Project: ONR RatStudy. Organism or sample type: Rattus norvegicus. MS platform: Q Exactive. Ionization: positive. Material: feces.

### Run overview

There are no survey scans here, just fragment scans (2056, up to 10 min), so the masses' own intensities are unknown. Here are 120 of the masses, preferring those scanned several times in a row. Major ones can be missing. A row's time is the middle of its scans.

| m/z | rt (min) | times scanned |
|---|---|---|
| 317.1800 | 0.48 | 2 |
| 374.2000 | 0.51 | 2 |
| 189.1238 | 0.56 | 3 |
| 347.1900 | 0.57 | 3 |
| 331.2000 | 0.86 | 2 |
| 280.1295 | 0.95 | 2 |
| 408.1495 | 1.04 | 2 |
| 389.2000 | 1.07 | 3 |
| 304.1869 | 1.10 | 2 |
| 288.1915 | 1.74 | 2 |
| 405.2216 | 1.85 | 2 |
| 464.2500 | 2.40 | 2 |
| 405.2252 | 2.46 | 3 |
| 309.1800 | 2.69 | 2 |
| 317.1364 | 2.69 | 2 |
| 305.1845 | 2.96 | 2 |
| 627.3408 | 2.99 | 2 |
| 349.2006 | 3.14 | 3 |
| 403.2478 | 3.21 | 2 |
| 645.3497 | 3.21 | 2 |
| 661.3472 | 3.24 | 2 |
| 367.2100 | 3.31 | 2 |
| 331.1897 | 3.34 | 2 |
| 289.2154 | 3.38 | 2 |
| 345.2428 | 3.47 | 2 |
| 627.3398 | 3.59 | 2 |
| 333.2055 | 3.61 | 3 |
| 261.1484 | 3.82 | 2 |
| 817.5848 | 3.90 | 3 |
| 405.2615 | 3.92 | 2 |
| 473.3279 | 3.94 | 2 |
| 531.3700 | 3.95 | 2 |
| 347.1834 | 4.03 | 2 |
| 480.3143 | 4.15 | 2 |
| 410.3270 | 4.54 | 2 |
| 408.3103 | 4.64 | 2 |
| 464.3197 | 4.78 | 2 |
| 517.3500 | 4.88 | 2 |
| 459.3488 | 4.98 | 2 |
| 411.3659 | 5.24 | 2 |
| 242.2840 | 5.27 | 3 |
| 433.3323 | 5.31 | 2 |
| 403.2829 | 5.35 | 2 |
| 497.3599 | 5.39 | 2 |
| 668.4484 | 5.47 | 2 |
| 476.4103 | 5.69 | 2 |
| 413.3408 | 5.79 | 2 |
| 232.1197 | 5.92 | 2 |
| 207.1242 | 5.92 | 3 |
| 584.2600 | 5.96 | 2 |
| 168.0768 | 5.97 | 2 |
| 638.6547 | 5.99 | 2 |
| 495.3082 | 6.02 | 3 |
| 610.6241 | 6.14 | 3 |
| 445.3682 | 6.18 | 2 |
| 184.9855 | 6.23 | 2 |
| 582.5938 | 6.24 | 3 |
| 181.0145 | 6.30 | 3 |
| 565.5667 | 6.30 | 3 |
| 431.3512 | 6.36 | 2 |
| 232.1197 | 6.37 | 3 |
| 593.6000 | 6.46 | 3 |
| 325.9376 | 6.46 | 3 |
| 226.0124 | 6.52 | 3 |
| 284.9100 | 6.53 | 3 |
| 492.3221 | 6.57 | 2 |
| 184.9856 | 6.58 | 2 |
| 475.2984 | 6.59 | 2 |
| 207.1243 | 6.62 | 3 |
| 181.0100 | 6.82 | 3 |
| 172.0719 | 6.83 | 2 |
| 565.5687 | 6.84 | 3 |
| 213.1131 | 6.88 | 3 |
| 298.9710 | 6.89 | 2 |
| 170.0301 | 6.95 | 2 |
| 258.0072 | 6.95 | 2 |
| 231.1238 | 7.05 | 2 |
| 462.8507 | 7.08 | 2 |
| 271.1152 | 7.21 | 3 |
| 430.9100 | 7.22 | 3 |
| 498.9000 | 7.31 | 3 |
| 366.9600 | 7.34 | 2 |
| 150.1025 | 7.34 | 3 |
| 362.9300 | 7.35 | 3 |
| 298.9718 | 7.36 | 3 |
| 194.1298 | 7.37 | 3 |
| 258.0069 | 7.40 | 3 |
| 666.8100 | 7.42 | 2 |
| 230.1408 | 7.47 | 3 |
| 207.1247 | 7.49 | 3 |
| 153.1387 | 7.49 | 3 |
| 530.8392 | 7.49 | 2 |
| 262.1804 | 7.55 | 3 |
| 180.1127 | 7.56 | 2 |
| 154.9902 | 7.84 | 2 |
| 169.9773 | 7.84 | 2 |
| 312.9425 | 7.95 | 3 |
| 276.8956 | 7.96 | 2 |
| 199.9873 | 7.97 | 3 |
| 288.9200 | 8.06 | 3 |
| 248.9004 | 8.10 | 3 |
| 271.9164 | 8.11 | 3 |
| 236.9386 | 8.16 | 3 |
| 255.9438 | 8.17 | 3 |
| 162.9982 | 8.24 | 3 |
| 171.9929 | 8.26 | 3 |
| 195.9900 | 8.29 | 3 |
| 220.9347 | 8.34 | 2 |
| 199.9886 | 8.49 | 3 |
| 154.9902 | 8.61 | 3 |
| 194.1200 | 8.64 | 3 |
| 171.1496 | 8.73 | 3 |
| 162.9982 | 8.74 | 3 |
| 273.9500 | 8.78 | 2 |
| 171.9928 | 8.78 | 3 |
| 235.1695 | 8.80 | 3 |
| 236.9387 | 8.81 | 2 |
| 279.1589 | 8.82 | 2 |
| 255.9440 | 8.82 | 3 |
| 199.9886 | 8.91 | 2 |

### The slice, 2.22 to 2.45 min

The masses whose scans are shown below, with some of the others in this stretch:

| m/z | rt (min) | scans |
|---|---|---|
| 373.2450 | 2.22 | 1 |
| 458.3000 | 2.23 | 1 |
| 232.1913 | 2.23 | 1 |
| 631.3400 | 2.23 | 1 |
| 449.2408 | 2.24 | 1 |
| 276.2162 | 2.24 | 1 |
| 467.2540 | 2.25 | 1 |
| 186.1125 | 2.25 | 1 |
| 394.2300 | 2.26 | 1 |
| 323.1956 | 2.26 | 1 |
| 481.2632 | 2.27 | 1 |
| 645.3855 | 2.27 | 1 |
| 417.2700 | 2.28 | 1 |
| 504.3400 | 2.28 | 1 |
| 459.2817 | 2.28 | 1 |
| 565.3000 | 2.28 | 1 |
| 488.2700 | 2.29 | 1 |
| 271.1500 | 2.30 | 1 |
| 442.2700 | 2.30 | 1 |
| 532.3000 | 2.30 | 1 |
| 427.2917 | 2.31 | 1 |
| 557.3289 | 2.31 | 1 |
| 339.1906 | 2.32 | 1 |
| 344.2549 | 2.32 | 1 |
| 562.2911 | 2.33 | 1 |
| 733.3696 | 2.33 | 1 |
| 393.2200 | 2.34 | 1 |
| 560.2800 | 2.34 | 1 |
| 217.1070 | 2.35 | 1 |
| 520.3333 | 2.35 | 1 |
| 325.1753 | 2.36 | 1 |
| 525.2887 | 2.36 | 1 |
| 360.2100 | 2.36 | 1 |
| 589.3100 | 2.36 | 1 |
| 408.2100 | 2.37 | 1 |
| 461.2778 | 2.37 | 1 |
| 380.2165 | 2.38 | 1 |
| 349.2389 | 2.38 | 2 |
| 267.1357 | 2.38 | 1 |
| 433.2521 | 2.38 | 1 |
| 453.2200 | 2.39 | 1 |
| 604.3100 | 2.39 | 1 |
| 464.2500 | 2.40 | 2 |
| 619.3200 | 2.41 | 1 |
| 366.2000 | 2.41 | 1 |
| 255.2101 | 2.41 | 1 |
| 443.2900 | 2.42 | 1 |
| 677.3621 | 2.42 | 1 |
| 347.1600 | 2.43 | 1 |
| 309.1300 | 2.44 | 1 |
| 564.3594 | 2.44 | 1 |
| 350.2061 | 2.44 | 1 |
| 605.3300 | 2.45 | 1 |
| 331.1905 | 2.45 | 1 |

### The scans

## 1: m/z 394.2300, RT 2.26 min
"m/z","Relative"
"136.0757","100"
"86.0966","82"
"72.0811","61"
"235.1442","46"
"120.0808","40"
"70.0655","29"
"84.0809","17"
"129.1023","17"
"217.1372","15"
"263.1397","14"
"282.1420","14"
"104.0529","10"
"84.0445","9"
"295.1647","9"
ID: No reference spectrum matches. No formula scored well. Fragments with one fitting formula: 120.0808 C8H10N+, 86.0966 C5H12N+, 84.0809 C5H10N+, 84.0445 C4H6NO+, 72.0811 C4H10N+, 70.0655 C4H8N+. Possible markers: 120.0808 (phenylalanine immonium), 86.0966 (leucine or isoleucine immonium), 84.0809 (lysine or pipecolate immonium).

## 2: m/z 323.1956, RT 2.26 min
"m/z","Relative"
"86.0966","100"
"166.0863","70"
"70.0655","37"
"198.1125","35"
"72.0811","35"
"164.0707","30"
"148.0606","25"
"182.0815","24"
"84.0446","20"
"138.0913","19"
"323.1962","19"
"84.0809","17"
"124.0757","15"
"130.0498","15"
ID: Ion formula probably C17H27N2O4+. This spectrum alone may not be enough to confirm it. Estimated probability 0.69.
Annotated peaks: 70.0655 = C4H8N+; 72.0811 = C4H10N+; 84.0446 = C4H6NO+; 84.0809 = C5H10N+; 86.0966 = C5H12N+; 124.0757 = C7H10NO+; 130.0498 = C5H8NO3+; 138.0913 = C8H12NO+; 148.0606 = C5H10NO4+; 164.0707 = C9H10NO2+; 166.0863 = C9H12NO2+; 182.0815 = C9H12NO3+; 198.1125 = C10H16NO3+; 323.1962 = precursor

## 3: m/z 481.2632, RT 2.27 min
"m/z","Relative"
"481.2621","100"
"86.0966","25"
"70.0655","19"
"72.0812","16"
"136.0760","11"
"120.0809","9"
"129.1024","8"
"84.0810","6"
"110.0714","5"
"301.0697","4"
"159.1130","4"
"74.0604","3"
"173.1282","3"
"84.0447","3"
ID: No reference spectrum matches. No formula scored well. Fragments with one fitting formula: 136.0760 C8H10NO+, 120.0809 C8H10N+, 86.0966 C5H12N+, 84.0810 C5H10N+, 84.0447 C4H6NO+, 74.0604 C3H8NO+, 72.0812 C4H10N+, 70.0655 C4H8N+. Possible markers: 136.0760 (tyrosine immonium), 120.0809 (phenylalanine immonium), 86.0966 (leucine or isoleucine immonium).

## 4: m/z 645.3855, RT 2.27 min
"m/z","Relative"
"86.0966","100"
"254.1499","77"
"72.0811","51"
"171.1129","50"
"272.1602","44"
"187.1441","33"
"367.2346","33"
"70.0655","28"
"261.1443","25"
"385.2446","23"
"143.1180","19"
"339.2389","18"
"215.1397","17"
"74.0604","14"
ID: C29H53N6O10+; most likely C29H52N6O10 as [M+H]+. No structure assigned. Estimated probability 0.76.
Annotated peaks: 70.0655 = C4H8N+; 72.0811 = C4H10N+; 74.0604 = C3H8NO+; 86.0966 = C5H12N+; 143.1180 = C7H15N2O+; 171.1129 = C8H15N2O2+; 187.1441 = C9H19N2O2+; 215.1397 = C10H19N2O3+; 254.1499 = C12H20N3O3+; 261.1443 = C11H21N2O5+; 272.1602 = C12H22N3O4+

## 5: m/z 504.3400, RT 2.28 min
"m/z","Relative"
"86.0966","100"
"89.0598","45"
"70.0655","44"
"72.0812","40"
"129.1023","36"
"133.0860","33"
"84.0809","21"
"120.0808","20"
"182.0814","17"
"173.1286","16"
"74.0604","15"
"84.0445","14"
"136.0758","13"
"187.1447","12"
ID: Ion formula probably C22H50NO11+. A better scan would help confirm this. Estimated probability 0.85.
Annotated peaks: 89.0598 = C4H9O2+; 133.0860 = C6H13O3+; 182.0814 = C9H12NO3+

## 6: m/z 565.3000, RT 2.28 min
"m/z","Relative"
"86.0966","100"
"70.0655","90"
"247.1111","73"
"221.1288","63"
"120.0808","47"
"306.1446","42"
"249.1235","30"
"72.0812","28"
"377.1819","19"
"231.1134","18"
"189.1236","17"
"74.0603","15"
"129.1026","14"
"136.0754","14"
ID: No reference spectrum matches. No formula scored well. Fragments with one fitting formula: 129.1026 C6H13N2O+, 120.0808 C8H10N+, 86.0966 C5H12N+, 74.0603 C3H8NO+, 72.0812 C4H10N+, 70.0655 C4H8N+. Possible markers: 120.0808 (phenylalanine immonium), 86.0966 (leucine or isoleucine immonium), 70.0655 (proline immonium).

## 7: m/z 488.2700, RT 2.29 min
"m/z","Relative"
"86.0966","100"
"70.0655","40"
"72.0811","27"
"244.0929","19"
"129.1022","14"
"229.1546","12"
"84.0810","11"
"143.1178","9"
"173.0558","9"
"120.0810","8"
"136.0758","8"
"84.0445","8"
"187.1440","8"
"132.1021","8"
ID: Ion formula probably C21H38N5O8+. Estimated probability 0.61.
Annotated peaks: 70.0655 = C4H8N+; 72.0811 = C4H10N+; 84.0445 = C4H6NO+; 84.0810 = C5H10N+; 86.0966 = C5H12N+; 120.0810 = C8H10N+; 129.1022 = C6H13N2O+; 132.1021 = C6H14NO2+; 136.0758 = C8H10NO+; 143.1178 = C7H15N2O+; 173.0558 = C6H9N2O4+; 187.1440 = C9H19N2O2+; 229.1546 = C11H21N2O3+; 244.0929 = C9H14N3O5+

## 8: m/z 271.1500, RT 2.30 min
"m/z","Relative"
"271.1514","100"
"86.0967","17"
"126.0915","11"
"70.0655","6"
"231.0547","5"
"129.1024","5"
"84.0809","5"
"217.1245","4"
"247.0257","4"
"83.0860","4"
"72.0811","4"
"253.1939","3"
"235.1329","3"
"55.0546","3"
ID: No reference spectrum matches. Candidate ion formulas, none certain: C9H23N2O7+ 0.23. Fragments with one fitting formula: 83.0860 C6H11+, 72.0811 C4H10N+, 70.0655 C4H8N+, 55.0546 C4H7+. Possible markers: 70.0655 (proline immonium).

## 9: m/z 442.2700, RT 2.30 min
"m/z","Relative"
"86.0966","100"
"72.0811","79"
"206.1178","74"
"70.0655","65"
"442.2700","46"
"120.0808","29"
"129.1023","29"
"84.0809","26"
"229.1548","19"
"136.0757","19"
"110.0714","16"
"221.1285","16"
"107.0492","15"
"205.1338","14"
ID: C25H36N3O4+; most likely C25H35N3O4 as [M+H]+. No structure assigned. Estimated probability 0.82. Likely class: Phenols.
Annotated peaks: 70.0655 = C4H8N+; 72.0811 = C4H10N+; 84.0809 = C5H10N+; 86.0966 = C5H12N+; 107.0492 = C7H7O+; 110.0714 = C5H8N3+; 120.0808 = C8H10N+; 129.1023 = C6H13N2O+; 136.0757 = C8H10NO+; 205.1338 = C12H17N2O+; 206.1178 = C12H16NO2+; 221.1285 = C12H17N2O2+; 229.1548 = C11H21N2O3+; 442.2700 = precursor
Ranked candidates for C25H35N3O4 [M+H]+: NCCCCN(CCCNC(=O)CCc1ccc(O)cc1)C(=O)CCc1ccc(O)cc1 (in silico), p=9%; O=C(CCc1ccc(O)cc1)NCCCCNCCCNC(=O)CCc1ccc(O)cc1 (in silico), p=5%; none of these, p=86%

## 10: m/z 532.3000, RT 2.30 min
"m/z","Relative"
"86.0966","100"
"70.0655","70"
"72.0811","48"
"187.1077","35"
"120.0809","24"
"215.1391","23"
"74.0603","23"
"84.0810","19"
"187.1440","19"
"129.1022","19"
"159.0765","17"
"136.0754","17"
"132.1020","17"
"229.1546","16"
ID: Ion formula probably C23H42N5O9+. Estimated probability 0.61.
Annotated peaks: 70.0655 = C4H8N+; 72.0811 = C4H10N+; 74.0603 = C3H8NO+; 84.0810 = C5H10N+; 86.0966 = C5H12N+; 120.0809 = C8H10N+; 129.1022 = C6H13N2O+; 132.1020 = C6H14NO2+; 136.0754 = C8H10NO+; 159.0765 = C6H11N2O3+; 187.1077 = C8H15N2O3+; 187.1440 = C9H19N2O2+; 215.1391 = C10H19N2O3+; 229.1546 = C11H21N2O3+

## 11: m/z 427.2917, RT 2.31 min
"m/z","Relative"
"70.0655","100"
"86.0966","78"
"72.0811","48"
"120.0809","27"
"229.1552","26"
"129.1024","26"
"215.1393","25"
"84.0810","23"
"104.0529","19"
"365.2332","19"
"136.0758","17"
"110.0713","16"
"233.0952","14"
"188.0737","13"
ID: C21H39N4O5+; most likely C21H38N4O5 as [M+H]+. No structure assigned. Estimated probability 0.97. Likely class: Polypeptides.
Annotated peaks: 70.0655 = C4H8N+; 72.0811 = C4H10N+; 84.0810 = C5H10N+; 86.0966 = C5H12N+; 110.0713 = C5H8N3+; 120.0809 = C8H10N+; 129.1024 = C6H13N2O+; 136.0758 = C8H10NO+; 215.1393 = C10H19N2O3+; 229.1552 = C11H21N2O3+; 233.0952 = C17H13O+

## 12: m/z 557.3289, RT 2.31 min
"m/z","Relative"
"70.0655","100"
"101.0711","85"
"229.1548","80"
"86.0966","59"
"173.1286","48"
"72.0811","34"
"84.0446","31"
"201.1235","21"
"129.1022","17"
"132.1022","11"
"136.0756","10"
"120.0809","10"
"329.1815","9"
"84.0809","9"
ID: C25H45N6O8+; most likely C25H44N6O8 as [M+H]+. No structure assigned. Estimated probability 0.89.
Annotated peaks: 70.0655 = C4H8N+; 72.0811 = C4H10N+; 84.0446 = C4H6NO+; 84.0809 = C5H10N+; 86.0966 = C5H12N+; 101.0711 = C4H9N2O+; 120.0809 = C8H10N+; 129.1022 = C6H13N2O+; 132.1022 = C6H14NO2+; 136.0756 = C8H10NO+; 173.1286 = C8H17N2O2+; 201.1235 = C9H17N2O3+; 229.1548 = C11H21N2O3+; 329.1815 = C14H25N4O5+

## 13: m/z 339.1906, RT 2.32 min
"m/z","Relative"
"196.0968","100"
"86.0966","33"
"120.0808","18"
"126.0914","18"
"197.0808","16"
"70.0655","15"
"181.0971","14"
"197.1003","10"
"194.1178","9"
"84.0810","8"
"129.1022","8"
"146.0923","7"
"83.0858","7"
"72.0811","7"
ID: Ion formula probably C17H27N2O5+. This ion alone may not settle the call. Estimated probability 0.63.
Annotated peaks: 70.0655 = C4H8N+; 72.0811 = C4H10N+; 83.0858 = C6H11+; 84.0810 = C5H10N+; 86.0966 = C5H12N+; 120.0808 = C8H10N+; 126.0914 = C7H12NO+; 129.1022 = C6H13N2O+; 181.0971 = C9H13N2O2+; 194.1178 = C11H16NO2+; 196.0968 = C10H14NO3+; 197.0808 = C10H13O4+

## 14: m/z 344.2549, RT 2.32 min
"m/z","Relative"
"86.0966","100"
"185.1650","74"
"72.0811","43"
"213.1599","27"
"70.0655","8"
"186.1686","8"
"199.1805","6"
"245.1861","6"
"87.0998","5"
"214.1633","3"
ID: C17H34N3O4+; most likely C17H33N3O4 as [M+H]+. No structure assigned. Estimated probability 0.99. Likely class: Polypeptides.
Annotated peaks: 70.0655 = C4H8N+; 72.0811 = C4H10N+; 86.0966 = C5H12N+; 185.1650 = C10H21N2O+; 199.1805 = C11H23N2O+; 213.1599 = C11H21N2O2+; 245.1861 = C12H25N2O3+ (loss of C5H9NO)
Ranked candidates for C17H33N3O4 [M+H]+: Val-Ile-Ile, CCC(C)C(NC(=O)C(NC(=O)C(N)C(C)C)C(C)CC)C(=O)O, p=6%; Val-Ile-Leu, CCC(C)C(NC(=O)C(N)C(C)C)C(=O)NC(CC(C)C)C(=O)O, p=4%; Val-Leu-Ile, CCC(C)C(NC(=O)C(CC(C)C)NC(=O)C(N)C(C)C)C(=O)O, p=3%; none of these, p=87%

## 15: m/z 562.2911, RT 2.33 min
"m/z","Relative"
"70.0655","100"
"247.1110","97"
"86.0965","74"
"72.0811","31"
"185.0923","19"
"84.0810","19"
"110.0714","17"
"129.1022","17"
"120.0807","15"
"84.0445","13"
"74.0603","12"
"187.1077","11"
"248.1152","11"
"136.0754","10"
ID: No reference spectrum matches. No formula scored well. Fragments with one fitting formula: 120.0807 C8H10N+, 86.0965 C5H12N+, 84.0810 C5H10N+, 84.0445 C4H6NO+, 74.0603 C3H8NO+, 72.0811 C4H10N+, 70.0655 C4H8N+. Possible markers: 86.0965 (leucine or isoleucine immonium), 84.0810 (lysine or pipecolate immonium), 70.0655 (proline immonium).

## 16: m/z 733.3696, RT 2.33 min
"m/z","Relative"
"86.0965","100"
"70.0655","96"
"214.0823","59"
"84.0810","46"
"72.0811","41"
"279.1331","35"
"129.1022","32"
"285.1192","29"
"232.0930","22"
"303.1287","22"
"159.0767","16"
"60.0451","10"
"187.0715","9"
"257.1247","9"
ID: C30H53N8O13+; most likely C30H52N8O13 as [M+H]+. No structure assigned. A better scan would help confirm this. Estimated probability 0.72.
Annotated peaks: 60.0451 = C2H6NO+; 70.0655 = C4H8N+; 72.0811 = C4H10N+; 84.0810 = C5H10N+; 86.0965 = C5H12N+; 129.1022 = C6H13N2O+; 159.0767 = C6H11N2O3+; 187.0715 = C7H11N2O4+; 214.0823 = C8H12N3O4+

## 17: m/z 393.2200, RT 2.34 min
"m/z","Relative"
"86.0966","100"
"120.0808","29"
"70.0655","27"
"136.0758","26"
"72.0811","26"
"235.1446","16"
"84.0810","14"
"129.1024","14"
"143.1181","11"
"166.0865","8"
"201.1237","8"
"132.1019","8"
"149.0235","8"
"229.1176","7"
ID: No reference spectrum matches. Candidate ion formulas, none certain: C21H33N2O3S+ 0.14. Fragments with one fitting formula: 120.0808 C8H10N+, 86.0966 C5H12N+, 84.0810 C5H10N+, 72.0811 C4H10N+, 70.0655 C4H8N+. Possible markers: 120.0808 (phenylalanine immonium), 86.0966 (leucine or isoleucine immonium), 70.0655 (proline immonium).

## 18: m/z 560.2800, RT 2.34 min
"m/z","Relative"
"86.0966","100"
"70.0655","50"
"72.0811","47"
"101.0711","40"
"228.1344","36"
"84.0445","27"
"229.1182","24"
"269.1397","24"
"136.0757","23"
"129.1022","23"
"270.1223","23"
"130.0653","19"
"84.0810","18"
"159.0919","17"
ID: Ion formula probably C26H38N7O7+. A better scan would help confirm this. Estimated probability 0.71.
Annotated peaks: 70.0655 = C4H8N+; 72.0811 = C4H10N+; 84.0445 = C4H6NO+; 84.0810 = C5H10N+; 86.0966 = C5H12N+; 101.0711 = C4H9N2O+; 129.1022 = C6H13N2O+; 130.0653 = C9H8N+; 136.0757 = C8H10NO+; 159.0919 = C10H11N2+; 228.1344 = C10H18N3O3+; 229.1182 = C10H17N2O4+
Ranked candidates for C26H37N7O7 [M+H]+: CC(C)C(NC(=O)C(CCC(N)=O)NC(=O)C(Cc1c[nH]c2ccccc12)NC(=O)C(N)CCC(N)=O)C(=O)O (in silico), p=11%; none of these, p=89%

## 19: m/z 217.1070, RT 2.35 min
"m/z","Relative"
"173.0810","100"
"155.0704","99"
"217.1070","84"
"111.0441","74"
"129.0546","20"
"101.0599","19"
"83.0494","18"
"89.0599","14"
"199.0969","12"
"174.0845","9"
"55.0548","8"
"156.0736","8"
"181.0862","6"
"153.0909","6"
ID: Tentatively Lactone G (AA-DEG), O=C1CCCCC(=O)OCCOCCO1 or a related isomer (C10H16O5, [M+H]+). Estimated probability 0.62.
Annotated peaks: 55.0548 = C4H7+; 83.0494 = C5H7O+; 89.0599 = C4H9O2+; 101.0599 = C5H9O2+; 111.0441 = C6H7O2+; 129.0546 = C6H9O3+ (loss of C4H8O2); 153.0909 = C9H13O2+ (loss of CH2O2 + H2O); 155.0704 = C8H11O3+ (loss of C2H6O2); 173.0810 = C8H13O4+ (loss of C2H4O); 181.0862 = C10H13O3+ (loss of 2 H2O); 199.0969 = C10H15O4+ (loss of H2O); 217.1070 = precursor
Ranked candidates for C10H16O5 [M+H]+: Lactone G (AA-DEG), O=C1CCCCC(=O)OCCOCCO1, p=49%; none of these, p=51%

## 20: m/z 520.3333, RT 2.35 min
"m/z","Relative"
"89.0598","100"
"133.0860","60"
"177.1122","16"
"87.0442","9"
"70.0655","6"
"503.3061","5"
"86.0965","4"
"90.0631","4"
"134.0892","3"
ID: Composition C22H50NO12+; not identified further. Estimated probability 0.98. Likely class: Organooxygen compounds.
Annotated peaks: 87.0442 = C4H7O2+; 89.0598 = C4H9O2+; 133.0860 = C6H13O3+; 177.1122 = C8H17O4+; 503.3061 = C22H47O12+ (loss of NH3)

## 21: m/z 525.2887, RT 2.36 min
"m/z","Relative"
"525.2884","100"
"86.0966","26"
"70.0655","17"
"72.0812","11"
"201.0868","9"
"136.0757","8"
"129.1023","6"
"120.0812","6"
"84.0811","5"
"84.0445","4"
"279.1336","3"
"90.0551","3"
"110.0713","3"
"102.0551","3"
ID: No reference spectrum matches. No formula scored well. Fragments with one fitting formula: 120.0812 C8H10N+, 102.0551 C4H8NO2+, 90.0551 C3H8NO2+, 86.0966 C5H12N+, 84.0811 C5H10N+, 84.0445 C4H6NO+, 72.0812 C4H10N+, 70.0655 C4H8N+. Possible markers: 120.0812 (phenylalanine immonium), 86.0966 (leucine or isoleucine immonium), 84.0811 (lysine or pipecolate immonium).

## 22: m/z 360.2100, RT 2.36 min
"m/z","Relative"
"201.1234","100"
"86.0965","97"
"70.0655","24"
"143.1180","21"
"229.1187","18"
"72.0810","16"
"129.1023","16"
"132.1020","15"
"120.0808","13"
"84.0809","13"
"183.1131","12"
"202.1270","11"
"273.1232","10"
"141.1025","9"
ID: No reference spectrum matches. No formula scored well. Fragments with one fitting formula: 120.0808 C8H10N+, 86.0965 C5H12N+, 84.0809 C5H10N+, 72.0810 C4H10N+, 70.0655 C4H8N+. Possible markers: 86.0965 (leucine or isoleucine immonium), 70.0655 (proline immonium).

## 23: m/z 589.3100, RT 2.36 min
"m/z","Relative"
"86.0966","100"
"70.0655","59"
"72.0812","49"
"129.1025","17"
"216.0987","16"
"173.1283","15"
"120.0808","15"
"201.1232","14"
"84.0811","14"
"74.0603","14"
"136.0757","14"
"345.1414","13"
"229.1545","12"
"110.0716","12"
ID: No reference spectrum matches. No formula scored well. Fragments with one fitting formula: 129.1025 C6H13N2O+, 120.0808 C8H10N+, 86.0966 C5H12N+, 84.0811 C5H10N+, 74.0603 C3H8NO+, 72.0812 C4H10N+, 70.0655 C4H8N+. Possible markers: 86.0966 (leucine or isoleucine immonium), 70.0655 (proline immonium).

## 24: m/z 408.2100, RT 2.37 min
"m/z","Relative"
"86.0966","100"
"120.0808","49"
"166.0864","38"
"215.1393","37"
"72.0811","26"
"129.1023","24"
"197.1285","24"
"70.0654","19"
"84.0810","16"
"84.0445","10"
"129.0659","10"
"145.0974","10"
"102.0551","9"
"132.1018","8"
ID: Tentatively Ile-Glu-Phe, CCC(C)C(N)C(=O)NC(CCC(=O)O)C(=O)NC(Cc1ccccc1)C(=O)O or a related isomer (C20H29N3O6, [M+H]+). Estimated probability 0.52.
Annotated peaks: 70.0654 = C4H8N+; 72.0811 = C4H10N+; 84.0445 = C4H6NO+; 84.0810 = C5H10N+; 86.0966 = C5H12N+; 102.0551 = C4H8NO2+; 120.0808 = C8H10N+; 129.0659 = C5H9N2O2+; 129.1023 = C6H13N2O+; 132.1018 = C6H14NO2+; 145.0974 = C6H13N2O2+; 166.0864 = C9H12NO2+; 197.1285 = C10H17N2O2+; 215.1393 = C10H19N2O3+
Ranked candidates for C20H29N3O6 [M+H]+: Ile-Glu-Phe, CCC(C)C(N)C(=O)NC(CCC(=O)O)C(=O)NC(Cc1ccccc1)C(=O)O, p=33%; Leu-Glu-Phe, CC(C)CC(N)C(=O)NC(CCC(=O)O)C(=O)NC(Cc1ccccc1)C(=O)O, p=9%; Glu-Ile-Phe, CCC(C)C(NC(=O)C(N)CCC(=O)O)C(=O)NC(Cc1ccccc1)C(=O)O, p=4%; none of these, p=54%

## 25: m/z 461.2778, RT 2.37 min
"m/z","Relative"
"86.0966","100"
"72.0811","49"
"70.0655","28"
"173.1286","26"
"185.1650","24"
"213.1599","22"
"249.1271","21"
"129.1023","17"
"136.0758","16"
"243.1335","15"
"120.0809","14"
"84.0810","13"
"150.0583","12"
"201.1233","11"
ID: C21H41N4O5S+; most likely C21H40N4O5S as [M+H]+. No structure assigned. Estimated probability 0.91.
Annotated peaks: 70.0655 = C4H8N+; 72.0811 = C4H10N+; 84.0810 = C5H10N+; 86.0966 = C5H12N+; 120.0809 = C8H10N+; 129.1023 = C6H13N2O+; 136.0758 = C8H10NO+; 150.0583 = C5H12NO2S+; 173.1286 = C8H17N2O2+; 185.1650 = C10H21N2O+; 201.1233 = C9H17N2O3+; 213.1599 = C11H21N2O2+; 243.1335 = C11H19N2O4+

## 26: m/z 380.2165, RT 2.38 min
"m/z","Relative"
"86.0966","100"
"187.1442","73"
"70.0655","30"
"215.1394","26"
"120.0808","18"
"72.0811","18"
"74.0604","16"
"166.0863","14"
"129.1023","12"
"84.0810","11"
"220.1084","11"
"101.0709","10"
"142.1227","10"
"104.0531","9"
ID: Tentatively Thr-Ile-Phe, CCC(C)C(NC(=O)C(N)C(C)O)C(=O)NC(Cc1ccccc1)C(=O)O or a related isomer (C19H29N3O5, [M+H]+). Estimated probability 0.52.
Annotated peaks: 70.0655 = C4H8N+; 72.0811 = C4H10N+; 74.0604 = C3H8NO+; 84.0810 = C5H10N+; 86.0966 = C5H12N+; 101.0709 = C4H9N2O+; 120.0808 = C8H10N+; 129.1023 = C6H13N2O+; 142.1227 = C8H16NO+; 166.0863 = C9H12NO2+; 187.1442 = C9H19N2O2+; 215.1394 = C10H19N2O3+; 220.1084 = C11H14N3O2+

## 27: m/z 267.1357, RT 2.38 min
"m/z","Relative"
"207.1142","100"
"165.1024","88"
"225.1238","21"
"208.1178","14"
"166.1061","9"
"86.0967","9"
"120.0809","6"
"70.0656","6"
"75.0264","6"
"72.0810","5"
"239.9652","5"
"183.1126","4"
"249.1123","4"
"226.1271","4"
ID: C13H19N2O4+; most likely C13H18N2O4 as [M+H]+. No structure assigned.

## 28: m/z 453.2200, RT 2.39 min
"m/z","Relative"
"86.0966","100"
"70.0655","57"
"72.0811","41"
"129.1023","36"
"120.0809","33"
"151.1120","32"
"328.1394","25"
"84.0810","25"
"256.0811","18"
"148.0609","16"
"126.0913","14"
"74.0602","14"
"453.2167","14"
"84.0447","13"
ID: Ion formula probably C22H33N2O8+. A better scan would help confirm this. Estimated probability 0.68.
Annotated peaks: 70.0655 = C4H8N+; 72.0811 = C4H10N+; 74.0602 = C3H8NO+; 84.0447 = C4H6NO+; 84.0810 = C5H10N+; 86.0966 = C5H12N+; 120.0809 = C8H10N+; 126.0913 = C7H12NO+; 129.1023 = C6H13N2O+; 148.0609 = C5H10NO4+; 151.1120 = C10H15O+; 256.0811 = C11H14NO6+; 328.1394 = C15H22NO7+

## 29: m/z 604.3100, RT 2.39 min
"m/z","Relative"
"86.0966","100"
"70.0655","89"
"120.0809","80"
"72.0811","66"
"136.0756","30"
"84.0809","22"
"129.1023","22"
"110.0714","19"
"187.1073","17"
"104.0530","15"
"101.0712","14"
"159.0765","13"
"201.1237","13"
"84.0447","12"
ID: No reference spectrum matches. No formula scored well. Fragments with one fitting formula: 159.0765 C6H11N2O3+, 120.0809 C8H10N+, 101.0712 C4H9N2O+, 86.0966 C5H12N+, 84.0809 C5H10N+, 84.0447 C4H6NO+, 72.0811 C4H10N+, 70.0655 C4H8N+. Possible markers: 120.0809 (phenylalanine immonium), 86.0966 (leucine or isoleucine immonium), 84.0809 (lysine or pipecolate immonium).

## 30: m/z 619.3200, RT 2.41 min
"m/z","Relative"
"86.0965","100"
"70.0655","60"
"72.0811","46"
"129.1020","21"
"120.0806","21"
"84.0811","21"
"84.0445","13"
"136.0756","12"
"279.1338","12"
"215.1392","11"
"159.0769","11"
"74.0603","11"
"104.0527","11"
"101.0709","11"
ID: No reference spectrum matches. No formula scored well. Fragments with one fitting formula: 120.0806 C8H10N+, 101.0709 C4H9N2O+, 86.0965 C5H12N+, 84.0811 C5H10N+, 84.0445 C4H6NO+, 74.0603 C3H8NO+, 72.0811 C4H10N+, 70.0655 C4H8N+. Possible markers: 120.0806 (phenylalanine immonium), 86.0965 (leucine or isoleucine immonium), 84.0811 (lysine or pipecolate immonium).

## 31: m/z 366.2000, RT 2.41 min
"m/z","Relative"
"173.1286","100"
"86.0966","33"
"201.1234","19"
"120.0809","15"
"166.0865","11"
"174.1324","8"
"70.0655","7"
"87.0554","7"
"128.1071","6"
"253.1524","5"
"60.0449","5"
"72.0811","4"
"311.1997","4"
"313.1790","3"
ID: C18H28N3O5+; most likely C18H27N3O5 as [M+H]+. No structure assigned. Estimated probability 0.98. Likely class: Polypeptides.
Annotated peaks: 60.0449 = C2H6NO+; 70.0655 = C4H8N+; 72.0811 = C4H10N+; 86.0966 = C5H12N+; 87.0554 = C3H7N2O+; 120.0809 = C8H10N+; 128.1071 = C7H14NO+; 166.0865 = C9H12NO2+; 173.1286 = C8H17N2O2+; 201.1234 = C9H17N2O3+
Ranked candidates for C18H27N3O5 [M+H]+: Ser-Ile-Phe, CCC(C)C(NC(=O)C(N)CO)C(=O)NC(Cc1ccccc1)C(=O)O, p=23%; Ser-Leu-Phe, CC(C)CC(NC(=O)C(N)CO)C(=O)NC(Cc1ccccc1)C(=O)O, p=13%; none of these, p=64%

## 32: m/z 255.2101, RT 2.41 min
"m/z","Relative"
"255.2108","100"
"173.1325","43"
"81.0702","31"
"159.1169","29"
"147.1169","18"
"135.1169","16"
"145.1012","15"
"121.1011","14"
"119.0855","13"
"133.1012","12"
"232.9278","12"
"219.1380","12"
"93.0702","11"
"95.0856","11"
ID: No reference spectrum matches. No formula scored well. Fragments with one fitting formula: 173.1325 C13H17+, 159.1169 C12H15+, 147.1169 C11H15+, 145.1012 C11H13+, 135.1169 C10H15+, 133.1012 C10H13+, 121.1011 C9H13+, 119.0855 C9H11+, 95.0856 C7H11+, 93.0702 C7H9+, 81.0702 C6H9+.

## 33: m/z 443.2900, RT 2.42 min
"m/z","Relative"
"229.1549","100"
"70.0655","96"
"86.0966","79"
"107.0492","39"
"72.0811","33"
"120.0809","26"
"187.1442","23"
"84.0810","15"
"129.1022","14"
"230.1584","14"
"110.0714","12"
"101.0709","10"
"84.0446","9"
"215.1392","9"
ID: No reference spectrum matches. Candidate ion formulas, none certain: C26H39N2O4+ 0.44. Fragments with one fitting formula: 120.0809 C8H10N+, 101.0709 C4H9N2O+, 86.0966 C5H12N+, 84.0810 C5H10N+, 84.0446 C4H6NO+, 72.0811 C4H10N+, 70.0655 C4H8N+. Possible markers: 120.0809 (phenylalanine immonium), 86.0966 (leucine or isoleucine immonium), 70.0655 (proline immonium).

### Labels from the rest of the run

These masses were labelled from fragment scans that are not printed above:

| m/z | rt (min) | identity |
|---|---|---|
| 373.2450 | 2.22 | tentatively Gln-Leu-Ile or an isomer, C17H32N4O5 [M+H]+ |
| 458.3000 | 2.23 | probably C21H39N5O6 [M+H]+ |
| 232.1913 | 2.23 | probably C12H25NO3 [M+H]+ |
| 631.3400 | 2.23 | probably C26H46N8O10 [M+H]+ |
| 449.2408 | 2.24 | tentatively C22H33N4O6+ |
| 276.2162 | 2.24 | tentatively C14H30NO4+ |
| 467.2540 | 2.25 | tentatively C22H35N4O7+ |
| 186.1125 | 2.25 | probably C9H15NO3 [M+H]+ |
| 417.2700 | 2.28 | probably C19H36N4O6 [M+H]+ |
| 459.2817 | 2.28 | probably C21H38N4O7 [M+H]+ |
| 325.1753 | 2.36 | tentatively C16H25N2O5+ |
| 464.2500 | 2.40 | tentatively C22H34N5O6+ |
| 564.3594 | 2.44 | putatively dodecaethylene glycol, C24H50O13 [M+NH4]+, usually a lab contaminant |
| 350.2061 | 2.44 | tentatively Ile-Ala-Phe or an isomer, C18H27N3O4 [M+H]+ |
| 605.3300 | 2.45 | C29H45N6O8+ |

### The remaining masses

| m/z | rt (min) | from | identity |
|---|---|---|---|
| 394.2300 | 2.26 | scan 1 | no label |
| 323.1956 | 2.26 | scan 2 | tentatively C17H27N2O4+ |
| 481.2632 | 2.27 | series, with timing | probably [M+Na]+ of the molecule that gives 459.2817 (C21H38N4O7) |
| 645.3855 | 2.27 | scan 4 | probably C29H52N6O10 [M+H]+ |
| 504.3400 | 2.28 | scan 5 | tentatively C22H50NO11+ |
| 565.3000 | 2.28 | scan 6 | no label |
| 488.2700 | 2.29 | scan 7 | tentatively C21H38N5O8+ |
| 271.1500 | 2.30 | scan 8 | no label |
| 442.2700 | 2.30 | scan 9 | probably C25H35N3O4 [M+H]+ |
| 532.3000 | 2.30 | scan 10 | tentatively C23H42N5O9+ |
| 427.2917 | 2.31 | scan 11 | probably C21H38N4O5 [M+H]+ |
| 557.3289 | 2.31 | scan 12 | probably C25H44N6O8 [M+H]+ |
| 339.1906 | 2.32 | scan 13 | tentatively C17H27N2O5+ |
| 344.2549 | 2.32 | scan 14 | probably C17H33N3O4 [M+H]+ |
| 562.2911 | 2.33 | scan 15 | no label |
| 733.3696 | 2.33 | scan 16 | probably C30H52N8O13 [M+H]+ |
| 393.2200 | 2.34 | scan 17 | no label |
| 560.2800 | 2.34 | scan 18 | tentatively C26H38N7O7+ |
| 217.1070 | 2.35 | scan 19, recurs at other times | tentatively Lactone G (AA-DEG) or an isomer, C10H16O5 [M+H]+, usually a lab contaminant (perhaps background, or a peak's tail) |
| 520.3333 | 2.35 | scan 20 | C22H50NO12+ |
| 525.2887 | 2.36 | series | likely a PEG-type polymer or detergent, one of a series with steps of C2H4O |
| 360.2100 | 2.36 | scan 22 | no label |
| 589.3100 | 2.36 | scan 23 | no label |
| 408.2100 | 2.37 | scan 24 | tentatively Ile-Glu-Phe or an isomer, C20H29N3O6 [M+H]+ |
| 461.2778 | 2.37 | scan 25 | probably C21H40N4O5S [M+H]+ |
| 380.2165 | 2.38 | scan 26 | tentatively Thr-Ile-Phe or an isomer, C19H29N3O5 [M+H]+ |
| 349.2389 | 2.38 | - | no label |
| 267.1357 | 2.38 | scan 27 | probably C13H18N2O4 [M+H]+ |
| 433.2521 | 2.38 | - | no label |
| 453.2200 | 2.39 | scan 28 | tentatively C22H33N2O8+ |
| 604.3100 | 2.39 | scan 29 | no label |
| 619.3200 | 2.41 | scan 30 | no label |
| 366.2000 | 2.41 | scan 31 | probably C18H27N3O5 [M+H]+ |
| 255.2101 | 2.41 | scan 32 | no label |
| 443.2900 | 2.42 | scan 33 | no label |
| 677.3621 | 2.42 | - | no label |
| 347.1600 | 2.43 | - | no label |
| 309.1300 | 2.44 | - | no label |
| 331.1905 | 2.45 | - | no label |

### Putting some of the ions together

- At 2.28 min, 2 masses probably come from one molecule, C21H38N4O7: 459.2817 [M+H]+ and 481.2632 [M+Na]+.